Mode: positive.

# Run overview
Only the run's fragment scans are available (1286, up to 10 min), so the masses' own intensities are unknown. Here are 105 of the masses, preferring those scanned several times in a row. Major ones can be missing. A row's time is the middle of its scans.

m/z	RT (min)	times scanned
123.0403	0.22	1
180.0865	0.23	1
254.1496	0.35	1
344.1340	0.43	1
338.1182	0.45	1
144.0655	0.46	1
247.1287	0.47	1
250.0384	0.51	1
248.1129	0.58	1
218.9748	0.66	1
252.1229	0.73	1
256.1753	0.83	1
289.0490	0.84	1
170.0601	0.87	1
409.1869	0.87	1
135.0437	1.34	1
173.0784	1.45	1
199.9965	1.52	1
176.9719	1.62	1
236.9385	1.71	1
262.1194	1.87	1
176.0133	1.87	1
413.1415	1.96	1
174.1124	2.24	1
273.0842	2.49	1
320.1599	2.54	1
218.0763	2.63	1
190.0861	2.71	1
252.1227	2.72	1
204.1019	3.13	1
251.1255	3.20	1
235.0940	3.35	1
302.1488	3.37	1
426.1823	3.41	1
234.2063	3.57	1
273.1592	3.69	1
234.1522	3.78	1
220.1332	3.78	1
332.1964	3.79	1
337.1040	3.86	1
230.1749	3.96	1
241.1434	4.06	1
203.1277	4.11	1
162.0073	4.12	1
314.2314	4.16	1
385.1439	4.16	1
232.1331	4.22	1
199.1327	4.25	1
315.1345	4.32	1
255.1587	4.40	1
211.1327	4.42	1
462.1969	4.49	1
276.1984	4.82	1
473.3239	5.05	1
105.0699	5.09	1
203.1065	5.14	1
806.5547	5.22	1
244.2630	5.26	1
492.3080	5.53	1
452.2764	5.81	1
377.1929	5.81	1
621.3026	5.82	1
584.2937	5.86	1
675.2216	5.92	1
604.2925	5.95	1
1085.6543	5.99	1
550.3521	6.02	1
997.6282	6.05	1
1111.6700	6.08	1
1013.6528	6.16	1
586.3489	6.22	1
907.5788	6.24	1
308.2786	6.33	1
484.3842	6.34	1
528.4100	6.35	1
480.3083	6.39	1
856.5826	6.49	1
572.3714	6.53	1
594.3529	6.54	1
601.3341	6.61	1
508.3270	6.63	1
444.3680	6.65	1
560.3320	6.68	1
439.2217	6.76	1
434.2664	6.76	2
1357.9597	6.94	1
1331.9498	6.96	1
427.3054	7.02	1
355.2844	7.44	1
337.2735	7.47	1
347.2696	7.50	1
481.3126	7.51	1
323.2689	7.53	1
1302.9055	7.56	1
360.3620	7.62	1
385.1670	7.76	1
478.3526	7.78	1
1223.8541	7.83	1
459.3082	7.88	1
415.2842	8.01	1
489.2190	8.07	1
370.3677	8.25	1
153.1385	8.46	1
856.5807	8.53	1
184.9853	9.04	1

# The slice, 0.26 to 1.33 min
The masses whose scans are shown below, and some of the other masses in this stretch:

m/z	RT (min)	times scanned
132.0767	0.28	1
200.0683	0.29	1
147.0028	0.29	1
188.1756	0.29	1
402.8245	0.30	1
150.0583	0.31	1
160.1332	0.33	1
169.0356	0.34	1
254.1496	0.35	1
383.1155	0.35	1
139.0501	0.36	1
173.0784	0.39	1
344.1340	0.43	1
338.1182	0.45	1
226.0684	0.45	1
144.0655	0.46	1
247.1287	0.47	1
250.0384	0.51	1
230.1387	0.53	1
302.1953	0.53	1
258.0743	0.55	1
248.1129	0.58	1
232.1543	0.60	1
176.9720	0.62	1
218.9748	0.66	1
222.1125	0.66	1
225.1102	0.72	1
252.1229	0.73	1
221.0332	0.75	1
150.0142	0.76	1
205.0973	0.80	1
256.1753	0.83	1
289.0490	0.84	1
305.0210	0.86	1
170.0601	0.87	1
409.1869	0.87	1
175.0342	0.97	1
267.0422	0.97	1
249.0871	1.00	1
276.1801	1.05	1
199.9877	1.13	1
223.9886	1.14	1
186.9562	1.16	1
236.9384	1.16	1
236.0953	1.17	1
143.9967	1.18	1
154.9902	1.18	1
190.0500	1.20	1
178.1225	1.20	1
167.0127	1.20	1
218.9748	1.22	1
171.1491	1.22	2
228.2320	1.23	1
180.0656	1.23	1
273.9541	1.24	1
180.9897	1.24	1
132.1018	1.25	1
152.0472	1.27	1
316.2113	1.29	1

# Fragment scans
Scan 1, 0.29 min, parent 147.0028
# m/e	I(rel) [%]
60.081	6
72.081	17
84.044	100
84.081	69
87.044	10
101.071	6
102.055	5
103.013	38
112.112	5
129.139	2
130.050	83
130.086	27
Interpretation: Neutral losses: CO2 to 103.013.

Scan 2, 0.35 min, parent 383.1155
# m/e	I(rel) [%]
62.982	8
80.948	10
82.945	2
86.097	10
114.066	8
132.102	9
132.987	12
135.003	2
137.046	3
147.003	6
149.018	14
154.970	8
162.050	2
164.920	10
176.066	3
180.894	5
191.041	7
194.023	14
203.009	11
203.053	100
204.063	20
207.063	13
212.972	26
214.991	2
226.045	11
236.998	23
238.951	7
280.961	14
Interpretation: Neutral losses: C6H12O6 to 203.053. Small ions: 132.102 C6H14NO2+, 114.066 C4H8N3O+, 86.097 C5H12N+.

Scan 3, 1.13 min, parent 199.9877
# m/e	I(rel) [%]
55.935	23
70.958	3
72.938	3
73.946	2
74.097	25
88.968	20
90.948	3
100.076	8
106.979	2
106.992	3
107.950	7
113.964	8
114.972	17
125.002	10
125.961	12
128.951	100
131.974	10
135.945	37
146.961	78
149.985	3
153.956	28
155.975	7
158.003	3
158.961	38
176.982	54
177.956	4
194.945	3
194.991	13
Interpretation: Reads as inorganic or metal-containing ion.

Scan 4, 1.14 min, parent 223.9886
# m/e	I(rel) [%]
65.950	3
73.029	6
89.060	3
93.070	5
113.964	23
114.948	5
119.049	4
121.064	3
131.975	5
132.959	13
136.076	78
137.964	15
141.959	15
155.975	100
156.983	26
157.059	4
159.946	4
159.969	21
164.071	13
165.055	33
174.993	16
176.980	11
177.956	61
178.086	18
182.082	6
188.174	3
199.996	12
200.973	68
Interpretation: Reads as inorganic or metal-containing ion.

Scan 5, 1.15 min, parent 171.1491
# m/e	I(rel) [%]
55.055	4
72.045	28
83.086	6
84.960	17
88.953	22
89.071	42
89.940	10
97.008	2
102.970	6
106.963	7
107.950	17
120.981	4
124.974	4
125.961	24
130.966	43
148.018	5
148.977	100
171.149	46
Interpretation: Tentative composition C9H19N2O+. Some main peaks are unassigned, so the spectrum may be mixed.

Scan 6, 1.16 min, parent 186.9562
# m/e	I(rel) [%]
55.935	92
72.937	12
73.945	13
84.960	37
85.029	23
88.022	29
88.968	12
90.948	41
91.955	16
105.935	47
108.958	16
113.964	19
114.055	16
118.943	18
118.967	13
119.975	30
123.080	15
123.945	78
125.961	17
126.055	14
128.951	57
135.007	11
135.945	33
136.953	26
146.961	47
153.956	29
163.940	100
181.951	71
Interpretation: Reads as inorganic or metal-containing ion.

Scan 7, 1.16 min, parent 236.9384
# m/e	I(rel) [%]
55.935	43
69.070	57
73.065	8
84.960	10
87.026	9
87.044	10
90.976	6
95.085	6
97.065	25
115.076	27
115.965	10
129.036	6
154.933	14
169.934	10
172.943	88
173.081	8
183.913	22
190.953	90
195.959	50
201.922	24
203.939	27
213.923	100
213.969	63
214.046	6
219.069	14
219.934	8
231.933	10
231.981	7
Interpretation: Reads as inorganic or metal-containing ion.

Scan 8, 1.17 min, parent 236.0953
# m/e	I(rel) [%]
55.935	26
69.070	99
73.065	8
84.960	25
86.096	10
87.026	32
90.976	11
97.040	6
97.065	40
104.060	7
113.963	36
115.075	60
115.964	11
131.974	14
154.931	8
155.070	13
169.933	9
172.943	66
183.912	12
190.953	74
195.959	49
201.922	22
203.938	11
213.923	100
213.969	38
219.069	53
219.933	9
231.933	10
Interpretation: Tentative composition C9H18NO4S+. The call may need more than this one scan. Some main peaks are unassigned, so the spectrum may be mixed.

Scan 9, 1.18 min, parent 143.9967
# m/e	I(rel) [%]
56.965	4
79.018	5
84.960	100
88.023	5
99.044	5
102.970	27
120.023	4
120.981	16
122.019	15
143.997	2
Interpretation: Reads as inorganic or metal-containing ion.

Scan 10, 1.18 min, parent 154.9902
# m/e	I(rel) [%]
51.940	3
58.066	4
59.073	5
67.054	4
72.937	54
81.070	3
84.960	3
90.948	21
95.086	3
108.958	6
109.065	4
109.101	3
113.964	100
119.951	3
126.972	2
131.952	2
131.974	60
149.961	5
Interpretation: Reads as inorganic or metal-containing ion.

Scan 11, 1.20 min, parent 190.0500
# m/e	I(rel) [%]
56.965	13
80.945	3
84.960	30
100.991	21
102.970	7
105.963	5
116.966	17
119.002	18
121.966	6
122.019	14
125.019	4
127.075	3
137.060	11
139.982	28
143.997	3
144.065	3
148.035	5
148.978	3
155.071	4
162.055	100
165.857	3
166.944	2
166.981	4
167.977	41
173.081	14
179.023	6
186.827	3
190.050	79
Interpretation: [M+H]+ of C10H7NO3, probably Kynurenic acid, O=C(O)c1cc(=O)c2ccccc2[nH]1.

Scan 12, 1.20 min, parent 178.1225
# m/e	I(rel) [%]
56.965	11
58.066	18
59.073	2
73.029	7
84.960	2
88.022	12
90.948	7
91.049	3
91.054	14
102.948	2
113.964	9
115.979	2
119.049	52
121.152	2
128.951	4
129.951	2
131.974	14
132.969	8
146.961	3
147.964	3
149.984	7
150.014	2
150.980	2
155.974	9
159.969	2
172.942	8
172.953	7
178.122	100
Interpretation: Ion formula C11H16NO+; adduct and structure open.

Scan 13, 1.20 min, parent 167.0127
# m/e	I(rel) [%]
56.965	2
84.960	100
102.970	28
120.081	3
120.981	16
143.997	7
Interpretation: Reads as inorganic or metal-containing ion.

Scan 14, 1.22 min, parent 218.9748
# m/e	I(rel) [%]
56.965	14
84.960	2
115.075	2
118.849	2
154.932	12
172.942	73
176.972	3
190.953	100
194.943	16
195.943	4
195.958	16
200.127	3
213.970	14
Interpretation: Reads as inorganic or metal-containing ion.

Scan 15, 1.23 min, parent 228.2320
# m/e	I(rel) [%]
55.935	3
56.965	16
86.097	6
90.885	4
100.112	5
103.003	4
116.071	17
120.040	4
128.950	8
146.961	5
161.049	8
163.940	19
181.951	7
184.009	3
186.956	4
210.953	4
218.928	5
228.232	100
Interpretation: Tentative composition C14H30NO+. This scan alone may not settle the call.

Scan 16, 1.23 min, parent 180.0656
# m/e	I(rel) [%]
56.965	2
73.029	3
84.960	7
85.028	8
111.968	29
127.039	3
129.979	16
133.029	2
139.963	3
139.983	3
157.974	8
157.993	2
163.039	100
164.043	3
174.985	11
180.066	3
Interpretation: Ion formula C9H10NO3+; adduct and structure open. This scan alone may not settle the call.
Peak formulas, by exact mass:
- 180.066 = C9H10NO3+ precursor
- 163.039 = C9H7O3+ (NH3 lost)
- 85.028 = C4H5O2+ (C5H5NO lost)
Chance of each structure:
- 2-[2-formyl-5-(hydroxymethyl)pyrrol-1-yl]propanoic acid, CC(C(=O)O)n1c(C=O)ccc1CO as [M+H-H2O]+ (in silico) 0.07
- CC1C(=O)OCc2ccc(C=O)n21 as [M+H]+ 0.03
- something else 0.90

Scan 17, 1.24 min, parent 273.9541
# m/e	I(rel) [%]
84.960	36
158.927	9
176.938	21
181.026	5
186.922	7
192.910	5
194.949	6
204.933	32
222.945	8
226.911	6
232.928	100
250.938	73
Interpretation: Reads as inorganic or metal-containing ion.

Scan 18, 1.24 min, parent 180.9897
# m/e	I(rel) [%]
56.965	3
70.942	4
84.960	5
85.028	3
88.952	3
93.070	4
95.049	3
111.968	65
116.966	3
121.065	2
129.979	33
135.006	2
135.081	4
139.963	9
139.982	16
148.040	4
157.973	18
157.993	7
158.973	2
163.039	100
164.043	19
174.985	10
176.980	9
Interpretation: Reads as inorganic or metal-containing ion.

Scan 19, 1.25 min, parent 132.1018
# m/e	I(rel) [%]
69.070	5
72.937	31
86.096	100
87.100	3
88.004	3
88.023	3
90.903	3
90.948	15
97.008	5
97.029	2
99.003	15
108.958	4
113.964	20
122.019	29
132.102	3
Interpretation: Ion C6H14NO2+, likely [M+H]+ of C6H13NO2; structure open.

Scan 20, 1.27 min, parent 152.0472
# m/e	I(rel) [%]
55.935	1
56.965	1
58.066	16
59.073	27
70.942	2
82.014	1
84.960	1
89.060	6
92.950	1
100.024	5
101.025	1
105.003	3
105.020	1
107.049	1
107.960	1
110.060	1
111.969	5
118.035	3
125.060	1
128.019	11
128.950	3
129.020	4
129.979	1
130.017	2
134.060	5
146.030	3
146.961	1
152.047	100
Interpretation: Small ions: 89.060 C4H9O2+, 58.066 C3H8N+.

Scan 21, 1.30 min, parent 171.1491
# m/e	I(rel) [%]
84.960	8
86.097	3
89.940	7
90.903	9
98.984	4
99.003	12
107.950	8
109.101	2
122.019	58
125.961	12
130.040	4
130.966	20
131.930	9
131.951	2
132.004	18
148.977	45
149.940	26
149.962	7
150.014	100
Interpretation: Tentative composition C9H19N2O+. This scan alone may not settle the call. Some main peaks are unassigned, so the spectrum may be mixed.

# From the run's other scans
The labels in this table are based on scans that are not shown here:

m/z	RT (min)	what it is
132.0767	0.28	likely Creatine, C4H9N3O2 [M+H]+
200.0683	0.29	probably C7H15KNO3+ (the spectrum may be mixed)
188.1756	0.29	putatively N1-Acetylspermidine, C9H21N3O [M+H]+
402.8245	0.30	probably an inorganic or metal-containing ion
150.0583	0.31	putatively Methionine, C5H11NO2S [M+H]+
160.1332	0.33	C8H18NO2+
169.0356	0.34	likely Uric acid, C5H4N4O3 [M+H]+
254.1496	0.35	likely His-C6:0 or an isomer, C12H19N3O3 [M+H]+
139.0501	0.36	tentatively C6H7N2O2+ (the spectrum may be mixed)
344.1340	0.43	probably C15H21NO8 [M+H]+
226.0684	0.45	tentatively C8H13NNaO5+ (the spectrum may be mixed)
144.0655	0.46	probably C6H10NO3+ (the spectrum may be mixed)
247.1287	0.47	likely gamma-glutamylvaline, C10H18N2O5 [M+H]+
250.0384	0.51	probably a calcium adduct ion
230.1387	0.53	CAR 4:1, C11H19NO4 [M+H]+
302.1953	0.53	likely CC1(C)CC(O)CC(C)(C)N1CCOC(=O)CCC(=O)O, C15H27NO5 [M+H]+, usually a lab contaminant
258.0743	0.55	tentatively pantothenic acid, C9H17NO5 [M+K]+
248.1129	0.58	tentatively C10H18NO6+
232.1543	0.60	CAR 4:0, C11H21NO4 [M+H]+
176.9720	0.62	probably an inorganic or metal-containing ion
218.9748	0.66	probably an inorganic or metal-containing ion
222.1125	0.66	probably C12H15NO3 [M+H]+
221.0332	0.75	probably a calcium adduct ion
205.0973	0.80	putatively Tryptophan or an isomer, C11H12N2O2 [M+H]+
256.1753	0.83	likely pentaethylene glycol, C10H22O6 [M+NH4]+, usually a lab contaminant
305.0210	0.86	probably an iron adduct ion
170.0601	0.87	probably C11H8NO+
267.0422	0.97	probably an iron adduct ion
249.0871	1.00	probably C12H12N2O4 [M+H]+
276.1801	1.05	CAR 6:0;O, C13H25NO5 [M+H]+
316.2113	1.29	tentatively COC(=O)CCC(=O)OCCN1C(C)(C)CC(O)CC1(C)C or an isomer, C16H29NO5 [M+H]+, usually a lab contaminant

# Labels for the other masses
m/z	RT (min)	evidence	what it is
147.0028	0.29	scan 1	unknown
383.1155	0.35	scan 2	unknown
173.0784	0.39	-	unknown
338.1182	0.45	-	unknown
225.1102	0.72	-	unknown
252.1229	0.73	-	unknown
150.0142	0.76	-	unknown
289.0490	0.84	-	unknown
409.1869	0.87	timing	probably [2M+H]+ of the molecule that gives 205.0973 (putatively Tryptophan or an isomer)
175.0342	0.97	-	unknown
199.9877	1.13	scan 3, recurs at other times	probably an inorganic or metal-containing ion (perhaps background, or a peak's tail)
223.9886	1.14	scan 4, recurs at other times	probably an inorganic or metal-containing ion (perhaps background, or a peak's tail)
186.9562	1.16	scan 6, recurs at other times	probably an inorganic or metal-containing ion (perhaps background, or a peak's tail)
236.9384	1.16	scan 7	probably an inorganic or metal-containing ion
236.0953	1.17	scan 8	tentatively C9H18NO4S+ (the spectrum may be mixed)
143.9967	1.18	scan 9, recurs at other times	probably an inorganic or metal-containing ion (perhaps background, or a peak's tail)
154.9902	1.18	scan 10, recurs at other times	probably an inorganic or metal-containing ion (perhaps background, or a peak's tail)
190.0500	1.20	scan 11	likely Kynurenic acid, C10H7NO3 [M+H]+
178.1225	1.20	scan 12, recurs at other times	probably C11H16NO+ (perhaps background, or a peak's tail)
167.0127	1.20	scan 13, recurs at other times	probably an inorganic or metal-containing ion (perhaps background, or a peak's tail)
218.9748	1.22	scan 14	probably an inorganic or metal-containing ion
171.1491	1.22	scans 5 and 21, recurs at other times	tentatively C9H19N2O+ (the spectrum may be mixed) (perhaps background, or a peak's tail)
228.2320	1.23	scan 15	tentatively C14H30NO+
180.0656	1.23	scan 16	probably C9H10NO3+
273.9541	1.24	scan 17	probably an inorganic or metal-containing ion
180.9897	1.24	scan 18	probably an inorganic or metal-containing ion
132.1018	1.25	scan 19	probably C6H13NO2 [M+H]+
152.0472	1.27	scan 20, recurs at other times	unknown (perhaps background, or a peak's tail)

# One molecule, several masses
- At 0.80 min, 2 masses probably come from one molecule, putatively Tryptophan or an isomer (C11H12N2O2): 205.0973 [M+H]+ and 409.1869 [2M+H]+.